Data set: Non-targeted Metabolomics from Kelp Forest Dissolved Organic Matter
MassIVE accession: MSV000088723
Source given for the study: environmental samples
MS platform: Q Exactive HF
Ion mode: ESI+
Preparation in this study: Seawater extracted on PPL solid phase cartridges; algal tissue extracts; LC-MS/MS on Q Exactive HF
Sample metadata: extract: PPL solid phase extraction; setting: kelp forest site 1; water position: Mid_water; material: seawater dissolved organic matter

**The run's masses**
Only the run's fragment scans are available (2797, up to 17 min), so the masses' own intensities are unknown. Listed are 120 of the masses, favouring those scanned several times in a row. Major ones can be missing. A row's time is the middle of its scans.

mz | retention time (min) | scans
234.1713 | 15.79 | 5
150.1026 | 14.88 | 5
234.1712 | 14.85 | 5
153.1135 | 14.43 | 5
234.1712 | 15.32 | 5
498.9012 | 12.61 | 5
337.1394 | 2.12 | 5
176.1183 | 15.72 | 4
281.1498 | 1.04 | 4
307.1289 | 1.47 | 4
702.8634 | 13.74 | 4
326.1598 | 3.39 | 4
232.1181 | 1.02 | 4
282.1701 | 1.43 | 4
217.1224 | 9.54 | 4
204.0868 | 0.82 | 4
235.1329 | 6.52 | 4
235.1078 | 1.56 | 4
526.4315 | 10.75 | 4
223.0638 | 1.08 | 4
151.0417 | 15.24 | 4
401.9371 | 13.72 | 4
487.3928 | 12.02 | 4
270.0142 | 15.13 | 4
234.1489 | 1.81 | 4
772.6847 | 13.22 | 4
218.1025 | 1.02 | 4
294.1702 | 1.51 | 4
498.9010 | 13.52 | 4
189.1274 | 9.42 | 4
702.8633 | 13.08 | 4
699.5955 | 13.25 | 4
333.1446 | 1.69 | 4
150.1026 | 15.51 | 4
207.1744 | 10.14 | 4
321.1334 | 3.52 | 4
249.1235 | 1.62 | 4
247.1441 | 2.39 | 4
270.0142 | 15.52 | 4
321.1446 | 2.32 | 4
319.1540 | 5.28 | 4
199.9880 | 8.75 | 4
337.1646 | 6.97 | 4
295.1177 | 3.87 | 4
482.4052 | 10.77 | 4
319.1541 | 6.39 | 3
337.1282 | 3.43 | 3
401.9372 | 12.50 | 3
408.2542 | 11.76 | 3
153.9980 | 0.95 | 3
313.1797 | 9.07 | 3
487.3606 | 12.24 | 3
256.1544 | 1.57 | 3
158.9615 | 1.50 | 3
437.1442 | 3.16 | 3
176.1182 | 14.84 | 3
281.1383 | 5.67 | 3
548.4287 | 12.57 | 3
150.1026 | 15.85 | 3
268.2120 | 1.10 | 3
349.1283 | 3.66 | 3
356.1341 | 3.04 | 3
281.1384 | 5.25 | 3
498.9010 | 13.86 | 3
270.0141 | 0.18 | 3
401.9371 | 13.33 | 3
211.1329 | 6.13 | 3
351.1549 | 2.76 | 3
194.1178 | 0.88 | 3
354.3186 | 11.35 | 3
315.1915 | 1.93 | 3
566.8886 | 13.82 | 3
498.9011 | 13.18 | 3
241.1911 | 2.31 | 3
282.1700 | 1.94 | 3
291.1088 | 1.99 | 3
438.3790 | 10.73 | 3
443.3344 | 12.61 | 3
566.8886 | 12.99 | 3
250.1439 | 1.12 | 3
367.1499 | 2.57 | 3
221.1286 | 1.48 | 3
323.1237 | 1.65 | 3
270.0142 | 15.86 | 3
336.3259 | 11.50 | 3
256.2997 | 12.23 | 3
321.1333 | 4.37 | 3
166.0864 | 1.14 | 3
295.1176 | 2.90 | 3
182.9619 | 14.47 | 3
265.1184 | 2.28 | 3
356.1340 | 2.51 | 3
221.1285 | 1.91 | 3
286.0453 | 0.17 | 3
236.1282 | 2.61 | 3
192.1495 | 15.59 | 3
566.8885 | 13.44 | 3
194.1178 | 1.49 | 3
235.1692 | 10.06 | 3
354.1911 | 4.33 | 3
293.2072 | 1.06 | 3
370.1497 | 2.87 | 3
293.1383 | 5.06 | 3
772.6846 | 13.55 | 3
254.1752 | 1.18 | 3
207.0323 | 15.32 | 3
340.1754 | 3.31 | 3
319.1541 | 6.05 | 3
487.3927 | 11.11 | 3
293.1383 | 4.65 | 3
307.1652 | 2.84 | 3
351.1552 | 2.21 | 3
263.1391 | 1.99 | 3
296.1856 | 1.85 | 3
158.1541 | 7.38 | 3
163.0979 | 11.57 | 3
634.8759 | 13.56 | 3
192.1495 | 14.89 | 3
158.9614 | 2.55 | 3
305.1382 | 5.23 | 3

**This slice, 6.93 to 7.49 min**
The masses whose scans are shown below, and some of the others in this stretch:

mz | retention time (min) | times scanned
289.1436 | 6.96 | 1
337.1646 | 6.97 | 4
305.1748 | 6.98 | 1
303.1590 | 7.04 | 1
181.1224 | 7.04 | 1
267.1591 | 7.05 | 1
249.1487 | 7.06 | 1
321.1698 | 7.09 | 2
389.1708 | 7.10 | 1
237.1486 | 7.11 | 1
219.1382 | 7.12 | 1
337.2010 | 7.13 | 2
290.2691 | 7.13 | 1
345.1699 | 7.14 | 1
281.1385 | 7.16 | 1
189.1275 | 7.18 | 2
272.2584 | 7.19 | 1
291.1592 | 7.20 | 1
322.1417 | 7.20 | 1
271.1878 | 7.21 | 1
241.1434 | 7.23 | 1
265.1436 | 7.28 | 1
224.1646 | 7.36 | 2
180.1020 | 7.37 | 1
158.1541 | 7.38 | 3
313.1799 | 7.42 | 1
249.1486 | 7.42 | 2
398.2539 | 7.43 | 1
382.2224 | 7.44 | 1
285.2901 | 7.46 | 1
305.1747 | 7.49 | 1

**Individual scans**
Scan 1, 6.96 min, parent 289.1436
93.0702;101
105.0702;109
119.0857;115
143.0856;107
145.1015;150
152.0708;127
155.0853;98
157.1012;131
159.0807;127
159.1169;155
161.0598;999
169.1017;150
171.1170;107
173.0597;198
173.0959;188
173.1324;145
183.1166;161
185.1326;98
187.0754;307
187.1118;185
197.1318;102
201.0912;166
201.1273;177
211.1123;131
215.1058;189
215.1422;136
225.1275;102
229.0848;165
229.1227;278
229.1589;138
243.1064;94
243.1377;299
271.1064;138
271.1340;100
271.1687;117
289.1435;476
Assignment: The ion is C17H21O4+.
Assigned peaks:
93.0702 C7H9+
105.0702 C8H9+
119.0857 C9H11+
143.0856 C11H11+
145.1015 C11H13+
155.0853 C12H11+
157.1012 C12H13+
159.0807 C11H11O+
159.1169 C12H15+
161.0598 C10H9O2+
169.1017 C13H13+
171.1170 C13H15+
173.0597 C11H9O2+
173.0959 C12H13O+
173.1324 C13H17+
183.1166 C14H15+
185.1326 C14H17+
187.0754 C12H11O2+
187.1118 C13H15O+
201.0912 C13H13O2+ (loss of C4H8O2)
201.1273 C14H17O+ (loss of C3H4O3)
211.1123 C15H15O+ (loss of C2H6O3)
225.1275 C16H17O+ (loss of CH2O2 + H2O)
229.1227 C15H17O2+ (loss of C2H4O2)
243.1377 C16H19O2+ (loss of CH2O2)
271.1340 C17H19O3+ (loss of H2O)
289.1435 precursor

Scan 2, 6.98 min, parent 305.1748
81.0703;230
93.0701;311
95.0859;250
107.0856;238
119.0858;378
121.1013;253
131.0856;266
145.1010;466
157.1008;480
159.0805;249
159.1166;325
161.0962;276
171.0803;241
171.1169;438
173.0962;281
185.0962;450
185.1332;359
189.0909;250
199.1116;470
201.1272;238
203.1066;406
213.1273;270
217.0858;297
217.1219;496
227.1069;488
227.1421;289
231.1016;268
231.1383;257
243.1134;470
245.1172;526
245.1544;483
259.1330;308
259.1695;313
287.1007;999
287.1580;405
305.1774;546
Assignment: The ion is C18H25O4+.
Assigned peaks:
81.0703 C6H9+
93.0701 C7H9+
95.0859 C7H11+
107.0856 C8H11+
119.0858 C9H11+
121.1013 C9H13+
131.0856 C10H11+
145.1010 C11H13+
157.1008 C12H13+
159.0805 C11H11O+
159.1166 C12H15+
161.0962 C11H13O+
171.0803 C12H11O+
171.1169 C13H15+
173.0962 C12H13O+
185.0962 C13H13O+
185.1332 C14H17+
189.0909 C12H13O2+
199.1116 C14H15O+
201.1272 C14H17O+
203.1066 C13H15O2+
213.1273 C15H17O+ (loss of C3H8O3)
217.0858 C13H13O3+ (loss of C5H12O)
227.1069 C15H15O2+
231.1016 C14H15O3+ (loss of C4H10O)
231.1383 C15H19O2+ (loss of C3H6O2)
245.1172 C15H17O3+ (loss of C3H8O)
245.1544 C16H21O2+ (loss of C2H4O2)
259.1330 C16H19O3+ (loss of C2H6O)
259.1695 C17H23O2+ (loss of CH2O2)
305.1774 precursor
Candidates for C18H24O4 [M+H]+, with the chance of each:
C=C1CCC(C2CC(=O)OC2=O)C(=O)CCC2C1CC2(C)C: 0.12
other: 0.88

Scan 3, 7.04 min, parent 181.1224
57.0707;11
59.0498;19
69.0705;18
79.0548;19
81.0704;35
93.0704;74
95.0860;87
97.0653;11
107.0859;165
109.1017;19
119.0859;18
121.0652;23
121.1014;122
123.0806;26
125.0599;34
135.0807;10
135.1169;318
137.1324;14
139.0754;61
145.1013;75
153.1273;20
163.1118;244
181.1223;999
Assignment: Dihydroactinidiolide, C11H16O2, [M+H]+, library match (level 2). SMILES CC1(C)CCCC2(C)OC(=O)C=C12.
Assigned peaks:
57.0707 C4H9+
59.0498 C3H7O+
69.0705 C5H9+
79.0548 C6H7+
81.0704 C6H9+
93.0704 C7H9+ (loss of C4H8O2)
95.0860 C7H11+ (loss of C4H6O2)
97.0653 C6H9O+ (loss of C5H8O)
107.0859 C8H11+ (loss of C3H6O2)
109.1017 C8H13+ (loss of C3H4O2)
119.0859 C9H11+ (loss of C2H6O2)
121.0652 C8H9O+ (loss of C3H8O)
121.1014 C9H13+ (loss of C2H4O2)
123.0806 C8H11O+ (loss of C3H6O)
125.0599 C7H9O2+ (loss of C4H8)
135.1169 C10H15+ (loss of CH2O2)
137.1324 C10H17+ (loss of CO2)
139.0754 C8H11O2+ (loss of C3H6)
145.1013 C11H13+ (loss of 2 H2O)
153.1273 C10H17O+ (loss of CO)
163.1118 C11H15O+ (loss of H2O)
181.1223 precursor

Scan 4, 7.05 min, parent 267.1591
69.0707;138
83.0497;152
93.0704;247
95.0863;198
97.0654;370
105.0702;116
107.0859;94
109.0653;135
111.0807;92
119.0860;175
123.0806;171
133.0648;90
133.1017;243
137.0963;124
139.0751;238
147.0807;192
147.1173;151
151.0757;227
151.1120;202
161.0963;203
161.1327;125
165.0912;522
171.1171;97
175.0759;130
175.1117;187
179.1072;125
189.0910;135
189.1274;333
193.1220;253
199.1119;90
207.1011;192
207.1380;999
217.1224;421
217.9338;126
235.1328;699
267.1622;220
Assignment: The ion is C15H23O4+.
Assigned peaks:
69.0707 C5H9+
83.0497 C5H7O+
93.0704 C7H9+
95.0863 C7H11+
97.0654 C6H9O+
105.0702 C8H9+
107.0859 C8H11+
109.0653 C7H9O+
111.0807 C7H11O+
119.0860 C9H11+
123.0806 C8H11O+
133.0648 C9H9O+
133.1017 C10H13+
137.0963 C9H13O+
139.0751 C8H11O2+
147.0807 C10H11O+
147.1173 C11H15+
151.0757 C9H11O2+
151.1120 C10H15O+
161.0963 C11H13O+
161.1327 C12H17+
165.0912 C10H13O2+
171.1171 C13H15+
175.1117 C12H15O+ (loss of C3H8O3)
179.1072 C11H15O2+ (loss of C4H8O2)
189.0910 C12H13O2+
189.1274 C13H17O+ (loss of C2H6O3)
193.1220 C12H17O2+ (loss of C3H6O2)
199.1119 C14H15O+
207.1380 C13H19O2+ (loss of C2H4O2)
217.1224 C14H17O2+
235.1328 C14H19O3+ (loss of CH4O)
267.1622 precursor

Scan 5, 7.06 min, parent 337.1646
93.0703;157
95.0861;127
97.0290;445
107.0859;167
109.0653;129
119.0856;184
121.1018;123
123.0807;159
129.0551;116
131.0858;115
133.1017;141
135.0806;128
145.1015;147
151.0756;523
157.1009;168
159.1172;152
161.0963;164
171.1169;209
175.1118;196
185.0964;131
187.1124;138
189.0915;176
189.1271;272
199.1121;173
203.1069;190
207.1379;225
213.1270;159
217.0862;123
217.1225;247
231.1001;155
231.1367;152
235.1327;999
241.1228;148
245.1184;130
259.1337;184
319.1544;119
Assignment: The ion is C18H25O6+.
Assigned peaks:
93.0703 C7H9+
95.0861 C7H11+
97.0290 C5H5O2+
107.0859 C8H11+
109.0653 C7H9O+
119.0856 C9H11+
121.1018 C9H13+
123.0807 C8H11O+
129.0551 C6H9O3+
131.0858 C10H11+
133.1017 C10H13+
135.0806 C9H11O+
145.1015 C11H13+
151.0756 C9H11O2+
157.1009 C12H13+
159.1172 C12H15+
161.0963 C11H13O+
171.1169 C13H15+
175.1118 C12H15O+
185.0964 C13H13O+
187.1124 C13H15O+
189.0915 C12H13O2+
189.1271 C13H17O+
199.1121 C14H15O+
203.1069 C13H15O2+
207.1379 C13H19O2+
217.0862 C13H13O3+
217.1225 C14H17O2+
235.1327 C14H19O3+
241.1228 C16H17O2+
245.1184 C15H17O3+ (loss of C3H8O3)
259.1337 C16H19O3+ (loss of C2H6O3)
319.1544 C18H23O5+ (loss of H2O)

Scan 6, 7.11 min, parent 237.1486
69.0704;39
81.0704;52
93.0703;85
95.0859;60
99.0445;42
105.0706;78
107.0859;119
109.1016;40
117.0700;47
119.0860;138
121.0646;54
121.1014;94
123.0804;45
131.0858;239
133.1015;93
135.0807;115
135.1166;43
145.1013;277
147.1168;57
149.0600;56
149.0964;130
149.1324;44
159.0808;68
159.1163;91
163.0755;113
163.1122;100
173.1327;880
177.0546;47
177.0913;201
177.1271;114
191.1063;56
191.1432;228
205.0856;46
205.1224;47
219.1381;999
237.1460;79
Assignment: C14H21O3+; most likely C14H20O3 as [M+H]+. No structure assigned.
Assigned peaks:
81.0704 C6H9+
93.0703 C7H9+
95.0859 C7H11+
99.0445 C5H7O2+
105.0706 C8H9+
107.0859 C8H11+
117.0700 C9H9+
119.0860 C9H11+
121.0646 C8H9O+
121.1014 C9H13+
123.0804 C8H11O+
131.0858 C10H11+
133.1015 C10H13+
135.0807 C9H11O+
135.1166 C10H15+
145.1013 C11H13+ (loss of C3H8O3)
147.1168 C11H15+ (loss of C3H6O3)
149.0600 C9H9O2+ (loss of C5H12O)
149.0964 C10H13O+ (loss of C4H8O2)
149.1324 C11H17+ (loss of C3H4O3)
159.0808 C11H11O+
159.1163 C12H15+ (loss of C2H6O3)
163.0755 C10H11O2+ (loss of C4H10O)
163.1122 C11H15O+ (loss of C3H6O2)
173.1327 C13H17+ (loss of CH2O2 + H2O)
177.0913 C11H13O2+ (loss of C3H8O)
177.1271 C12H17O+ (loss of C2H4O2)
191.1063 C12H15O2+ (loss of C2H6O)
191.1432 C13H19O+ (loss of CH2O2)
205.1224 C13H17O2+ (loss of CH4O)
219.1381 C14H19O2+ (loss of H2O)

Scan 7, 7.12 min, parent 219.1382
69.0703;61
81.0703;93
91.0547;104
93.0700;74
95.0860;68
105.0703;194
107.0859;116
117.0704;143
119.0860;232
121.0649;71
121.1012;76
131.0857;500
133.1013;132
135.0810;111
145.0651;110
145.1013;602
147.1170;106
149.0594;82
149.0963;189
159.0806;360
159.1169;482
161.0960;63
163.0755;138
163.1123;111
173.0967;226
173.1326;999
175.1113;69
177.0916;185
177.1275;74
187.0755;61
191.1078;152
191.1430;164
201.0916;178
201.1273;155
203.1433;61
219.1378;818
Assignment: Appears at about the same time as scan 6, and together they fit one molecule, C14H20O3, as [M+H]+ there and [M+H-H2O]+ here. So this ion is probably C14H19O2+.
Assigned peaks:
69.0703 C5H9+
81.0703 C6H9+
91.0547 C7H7+
93.0700 C7H9+
95.0860 C7H11+
105.0703 C8H9+
107.0859 C8H11+
117.0704 C9H9+
119.0860 C9H11+
121.0649 C8H9O+ (loss of C6H10O)
121.1012 C9H13+ (loss of C5H6O2)
131.0857 C10H11+ (loss of C4H8O2)
133.1013 C10H13+ (loss of C4H6O2)
135.0810 C9H11O+ (loss of C5H8O)
145.0651 C10H9O+ (loss of C4H10O)
145.1013 C11H13+ (loss of C3H6O2)
147.1170 C11H15+ (loss of C3H4O2)
149.0594 C9H9O2+ (loss of C5H10)
149.0963 C10H13O+ (loss of C4H6O)
159.0806 C11H11O+ (loss of C3H8O)
159.1169 C12H15+ (loss of C2H4O2)
161.0960 C11H13O+ (loss of C3H6O)
163.0755 C10H11O2+ (loss of C4H8)
163.1123 C11H15O+ (loss of C3H4O)
173.0967 C12H13O+ (loss of C2H6O)
173.1326 C13H17+ (loss of CH2O2)
175.1113 C12H15O+ (loss of C2H4O)
177.0916 C11H13O2+ (loss of C3H6)
177.1275 C12H17O+ (loss of C2H2O)
191.1078 C12H15O2+ (loss of C2H4)
191.1430 C13H19O+ (loss of CO)
201.1273 C14H17O+ (loss of H2O)
219.1378 precursor

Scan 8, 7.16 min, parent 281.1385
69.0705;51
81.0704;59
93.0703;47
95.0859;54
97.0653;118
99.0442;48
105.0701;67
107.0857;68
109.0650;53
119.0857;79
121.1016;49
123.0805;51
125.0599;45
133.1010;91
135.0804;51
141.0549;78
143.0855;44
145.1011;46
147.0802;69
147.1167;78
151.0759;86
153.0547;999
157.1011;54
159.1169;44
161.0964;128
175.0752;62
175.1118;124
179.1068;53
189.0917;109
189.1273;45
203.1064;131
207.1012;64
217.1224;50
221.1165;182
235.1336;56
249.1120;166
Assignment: The ion is C15H21O5+.
Assigned peaks:
69.0705 C5H9+
81.0704 C6H9+
93.0703 C7H9+
95.0859 C7H11+
97.0653 C6H9O+
99.0442 C5H7O2+
105.0701 C8H9+
107.0857 C8H11+
109.0650 C7H9O+
119.0857 C9H11+
121.1016 C9H13+
123.0805 C8H11O+
125.0599 C7H9O2+
133.1010 C10H13+
135.0804 C9H11O+
141.0549 C7H9O3+
143.0855 C11H11+
145.1011 C11H13+
147.0802 C10H11O+
147.1167 C11H15+
151.0759 C9H11O2+
153.0547 C8H9O3+
157.1011 C12H13+
159.1169 C12H15+
161.0964 C11H13O+
175.0752 C11H11O2+
175.1118 C12H15O+
179.1068 C11H15O2+
189.0917 C12H13O2+ (loss of C3H8O3)
189.1273 C13H17O+ (loss of C2H4O4)
203.1064 C13H15O2+ (loss of C2H6O3)
207.1012 C12H15O3+ (loss of C3H6O2)
217.1224 C14H17O2+ (loss of CH2O2 + H2O)
235.1336 C14H19O3+ (loss of CH2O2)
249.1120 C14H17O4+ (loss of CH4O)

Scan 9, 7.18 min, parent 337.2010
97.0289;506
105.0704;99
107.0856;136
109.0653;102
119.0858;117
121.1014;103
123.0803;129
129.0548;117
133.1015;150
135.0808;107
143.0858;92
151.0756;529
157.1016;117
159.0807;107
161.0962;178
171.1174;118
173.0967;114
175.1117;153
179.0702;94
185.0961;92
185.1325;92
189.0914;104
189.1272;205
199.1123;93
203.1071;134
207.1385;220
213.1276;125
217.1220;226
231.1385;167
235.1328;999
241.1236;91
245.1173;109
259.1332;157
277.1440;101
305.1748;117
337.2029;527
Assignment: The ion is C19H29O5+.
Assigned peaks:
97.0289 C5H5O2+
105.0704 C8H9+
107.0856 C8H11+
109.0653 C7H9O+
119.0858 C9H11+
121.1014 C9H13+
123.0803 C8H11O+
129.0548 C6H9O3+
133.1015 C10H13+
135.0808 C9H11O+
143.0858 C11H11+
151.0756 C9H11O2+
157.1016 C12H13+
159.0807 C11H11O+
161.0962 C11H13O+
171.1174 C13H15+
173.0967 C12H13O+
175.1117 C12H15O+
179.0702 C10H11O3+
185.0961 C13H13O+
185.1325 C14H17+
189.0914 C12H13O2+
189.1272 C13H17O+
203.1071 C13H15O2+
207.1385 C13H19O2+
217.1220 C14H17O2+
231.1385 C15H19O2+
235.1328 C14H19O3+
241.1236 C16H17O2+
259.1332 C16H19O3+
277.1440 C16H21O4+ (loss of C3H8O)
305.1748 C18H25O4+ (loss of CH4O)
337.2029 precursor

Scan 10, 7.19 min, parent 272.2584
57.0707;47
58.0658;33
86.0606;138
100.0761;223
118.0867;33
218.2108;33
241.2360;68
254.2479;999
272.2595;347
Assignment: C16H34NO2+; most likely C16H33NO2 as [M+H]+. No structure assigned.
Assigned peaks:
57.0707 C4H9+
86.0606 C4H8NO+
100.0761 C5H10NO+
254.2479 C16H32NO+ (loss of H2O)
272.2595 precursor
Candidates for C16H33NO2 [M+H]+, with the chance of each:
CCCCCCCCCCCCN1CCOC(O)C1 (in silico): 0.11
other: 0.89

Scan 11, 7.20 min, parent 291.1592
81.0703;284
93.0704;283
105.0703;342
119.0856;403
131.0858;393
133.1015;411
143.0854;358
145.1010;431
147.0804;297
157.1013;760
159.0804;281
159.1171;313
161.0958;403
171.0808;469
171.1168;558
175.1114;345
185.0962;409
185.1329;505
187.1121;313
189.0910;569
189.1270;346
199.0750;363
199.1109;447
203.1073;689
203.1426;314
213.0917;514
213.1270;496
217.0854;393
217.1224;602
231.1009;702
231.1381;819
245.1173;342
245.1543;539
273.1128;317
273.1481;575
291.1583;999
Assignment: The ion is C17H23O4+.
Assigned peaks:
81.0703 C6H9+
93.0704 C7H9+
105.0703 C8H9+
119.0856 C9H11+
131.0858 C10H11+
133.1015 C10H13+
143.0854 C11H11+
145.1010 C11H13+
147.0804 C10H11O+
157.1013 C12H13+
159.0804 C11H11O+
159.1171 C12H15+
161.0958 C11H13O+
171.0808 C12H11O+
171.1168 C13H15+
175.1114 C12H15O+
185.0962 C13H13O+
185.1329 C14H17+
187.1121 C13H15O+
189.0910 C12H13O2+
189.1270 C13H17O+
203.1073 C13H15O2+ (loss of C4H8O2)
213.0917 C14H13O2+
213.1270 C15H17O+ (loss of C2H6O3)
217.1224 C14H17O2+ (loss of C3H6O2)
231.1381 C15H19O2+ (loss of C2H4O2)
245.1173 C15H17O3+ (loss of C2H6O)
245.1543 C16H21O2+ (loss of CH2O2)
291.1583 precursor

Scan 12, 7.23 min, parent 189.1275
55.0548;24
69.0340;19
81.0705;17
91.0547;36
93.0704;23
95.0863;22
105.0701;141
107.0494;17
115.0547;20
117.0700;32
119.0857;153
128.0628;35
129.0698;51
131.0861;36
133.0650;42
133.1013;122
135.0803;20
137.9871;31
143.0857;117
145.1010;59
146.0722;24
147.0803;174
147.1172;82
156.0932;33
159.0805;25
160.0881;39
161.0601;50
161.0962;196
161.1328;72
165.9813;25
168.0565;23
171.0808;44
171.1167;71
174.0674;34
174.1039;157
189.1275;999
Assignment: The ion is C13H17O+.
Assigned peaks:
55.0548 C4H7+
69.0340 C4H5O+
81.0705 C6H9+
91.0547 C7H7+ (loss of C6H10O)
93.0704 C7H9+ (loss of C6H8O)
95.0863 C7H11+ (loss of C6H6O)
105.0701 C8H9+ (loss of C5H8O)
107.0494 C7H7O+ (loss of C6H10)
115.0547 C9H7+ (loss of C4H10O)
117.0700 C9H9+ (loss of C4H8O)
119.0857 C9H11+ (loss of C4H6O)
128.0628 C10H8+•
129.0698 C10H9+ (loss of C3H8O)
131.0861 C10H11+ (loss of C3H6O)
133.0650 C9H9O+ (loss of C4H8)
133.1013 C10H13+ (loss of C3H4O)
135.0803 C9H11O+ (loss of C4H6)
143.0857 C11H11+ (loss of C2H6O)
145.1010 C11H13+ (loss of C2H4O)
146.0722 C10H10O+•
147.0803 C10H11O+ (loss of C3H6)
147.1172 C11H15+ (loss of C2H2O)
156.0932 C12H12+•
159.0805 C11H11O+ (loss of C2H6)
160.0881 C11H12O+•
161.0962 C11H13O+ (loss of C2H4)
161.1328 C12H17+ (loss of CO)
171.1167 C13H15+ (loss of H2O)
174.1039 C12H14O+•
189.1275 precursor

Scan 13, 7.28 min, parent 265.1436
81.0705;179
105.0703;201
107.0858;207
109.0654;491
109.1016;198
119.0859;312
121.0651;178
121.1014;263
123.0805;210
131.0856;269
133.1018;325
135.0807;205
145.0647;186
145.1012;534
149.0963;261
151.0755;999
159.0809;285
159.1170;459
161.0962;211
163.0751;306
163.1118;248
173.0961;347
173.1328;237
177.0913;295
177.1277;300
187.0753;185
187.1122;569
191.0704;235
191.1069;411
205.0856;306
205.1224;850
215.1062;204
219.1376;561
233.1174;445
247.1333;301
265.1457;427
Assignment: The ion is C15H21O4+.
Assigned peaks:
81.0705 C6H9+
105.0703 C8H9+
107.0858 C8H11+
109.0654 C7H9O+
109.1016 C8H13+
119.0859 C9H11+
121.0651 C8H9O+
121.1014 C9H13+
123.0805 C8H11O+
131.0856 C10H11+
133.1018 C10H13+
135.0807 C9H11O+
145.0647 C10H9O+
145.1012 C11H13+
149.0963 C10H13O+
151.0755 C9H11O2+
159.0809 C11H11O+
159.1170 C12H15+
161.0962 C11H13O+
163.0751 C10H11O2+
163.1118 C11H15O+
173.0961 C12H13O+ (loss of C3H8O3)
173.1328 C13H17+ (loss of C2H4O4)
177.0913 C11H13O2+ (loss of C4H8O2)
177.1277 C12H17O+ (loss of C3H4O3)
187.0753 C12H11O2+
187.1122 C13H15O+ (loss of C2H6O3)
191.0704 C11H11O3+ (loss of C4H10O)
191.1069 C12H15O2+ (loss of C3H6O2)
205.0856 C12H13O3+ (loss of C3H8O)
205.1224 C13H17O2+ (loss of C2H4O2)
219.1376 C14H19O2+ (loss of CH2O2)
233.1174 C14H17O3+ (loss of CH4O)
247.1333 C15H19O3+ (loss of H2O)
265.1457 precursor

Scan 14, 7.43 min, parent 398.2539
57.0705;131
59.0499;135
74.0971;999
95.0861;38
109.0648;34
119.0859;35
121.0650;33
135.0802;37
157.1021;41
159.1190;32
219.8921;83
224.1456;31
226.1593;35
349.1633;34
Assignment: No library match. Formula candidates: C21H36NO6+ 0.73. If C21H36NO6+: fragment formulas: 157.1021 C12H13+, 74.0971 C4H12N+, 59.0499 C3H7O+, 57.0705 C4H9+.

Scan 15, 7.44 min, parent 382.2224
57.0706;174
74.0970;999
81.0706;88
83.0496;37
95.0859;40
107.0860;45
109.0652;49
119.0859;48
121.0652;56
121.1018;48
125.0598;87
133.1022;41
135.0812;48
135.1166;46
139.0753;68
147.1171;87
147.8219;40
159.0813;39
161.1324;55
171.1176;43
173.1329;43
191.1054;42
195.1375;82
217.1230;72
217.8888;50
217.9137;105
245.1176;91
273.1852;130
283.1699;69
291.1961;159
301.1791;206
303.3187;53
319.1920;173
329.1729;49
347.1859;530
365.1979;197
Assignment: The ion is C20H32NO6+.
Assigned peaks:
57.0706 C4H9+
81.0706 C6H9+
95.0859 C7H11+
107.0860 C8H11+
109.0652 C7H9O+
119.0859 C9H11+
121.0652 C8H9O+
121.1018 C9H13+
125.0598 C7H9O2+
133.1022 C10H13+
135.0812 C9H11O+
135.1166 C10H15+
139.0753 C8H11O2+
147.1171 C11H15+
161.1324 C12H17+
171.1176 C13H15+
173.1329 C13H17+
195.1375 C12H19O2+
217.1230 C14H17O2+
273.1852 C18H25O2+
283.1699 C19H23O2+
291.1961 C18H27O3+ (loss of C2H5NO3)
319.1920 C19H27O4+ (loss of CH5NO2)
347.1859 C20H27O5+ (loss of H2O + NH3)
365.1979 C20H29O6+ (loss of NH3)

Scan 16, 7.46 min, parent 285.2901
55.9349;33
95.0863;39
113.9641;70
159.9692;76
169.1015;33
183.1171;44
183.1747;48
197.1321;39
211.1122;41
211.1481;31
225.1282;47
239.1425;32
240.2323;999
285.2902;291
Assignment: C17H37N2O+; most likely C17H36N2O as [M+H]+. No structure assigned.
Assigned peaks:
183.1747 C12H23O+
240.2323 C15H30NO+ (loss of C2H7N)
285.2902 precursor

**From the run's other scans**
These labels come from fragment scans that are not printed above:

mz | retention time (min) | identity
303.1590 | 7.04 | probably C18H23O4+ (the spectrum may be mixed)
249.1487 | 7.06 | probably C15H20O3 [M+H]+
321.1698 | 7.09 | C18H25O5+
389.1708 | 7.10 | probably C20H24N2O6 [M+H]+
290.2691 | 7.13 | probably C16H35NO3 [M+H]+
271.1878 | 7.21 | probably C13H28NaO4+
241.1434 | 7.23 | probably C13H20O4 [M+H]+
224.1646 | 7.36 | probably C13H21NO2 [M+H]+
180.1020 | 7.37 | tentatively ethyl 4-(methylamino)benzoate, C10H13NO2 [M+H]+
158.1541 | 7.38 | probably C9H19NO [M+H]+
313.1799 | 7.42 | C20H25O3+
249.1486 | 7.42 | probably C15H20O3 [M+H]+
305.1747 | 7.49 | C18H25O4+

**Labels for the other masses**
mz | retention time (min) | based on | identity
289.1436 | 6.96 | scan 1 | C17H21O4+
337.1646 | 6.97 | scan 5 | C18H25O6+
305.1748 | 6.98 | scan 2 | C18H25O4+
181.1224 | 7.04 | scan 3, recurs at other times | putatively Dihydroactinidiolide, C11H16O2 [M+H]+ (perhaps background, or a peak's tail)
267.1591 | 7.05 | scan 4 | C15H23O4+
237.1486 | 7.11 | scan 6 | probably C14H20O3 [M+H]+
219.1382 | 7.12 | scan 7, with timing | probably [M+H-H2O]+ of the molecule that gives 237.1486 (C14H20O3)
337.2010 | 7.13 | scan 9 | C19H29O5+
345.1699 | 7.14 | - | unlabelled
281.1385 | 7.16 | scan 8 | C15H21O5+
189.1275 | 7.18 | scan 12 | C13H17O+
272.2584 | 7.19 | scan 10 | probably C16H33NO2 [M+H]+
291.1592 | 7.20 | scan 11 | C17H23O4+
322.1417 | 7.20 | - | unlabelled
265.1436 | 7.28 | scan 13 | C15H21O4+
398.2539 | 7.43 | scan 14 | unlabelled
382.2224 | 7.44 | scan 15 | C20H32NO6+
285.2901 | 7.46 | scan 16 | probably C17H36N2O [M+H]+

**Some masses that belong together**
- At 7.11 min, 2 masses probably come from one molecule, C14H20O3: 237.1486 [M+H]+ and 219.1382 [M+H-H2O]+.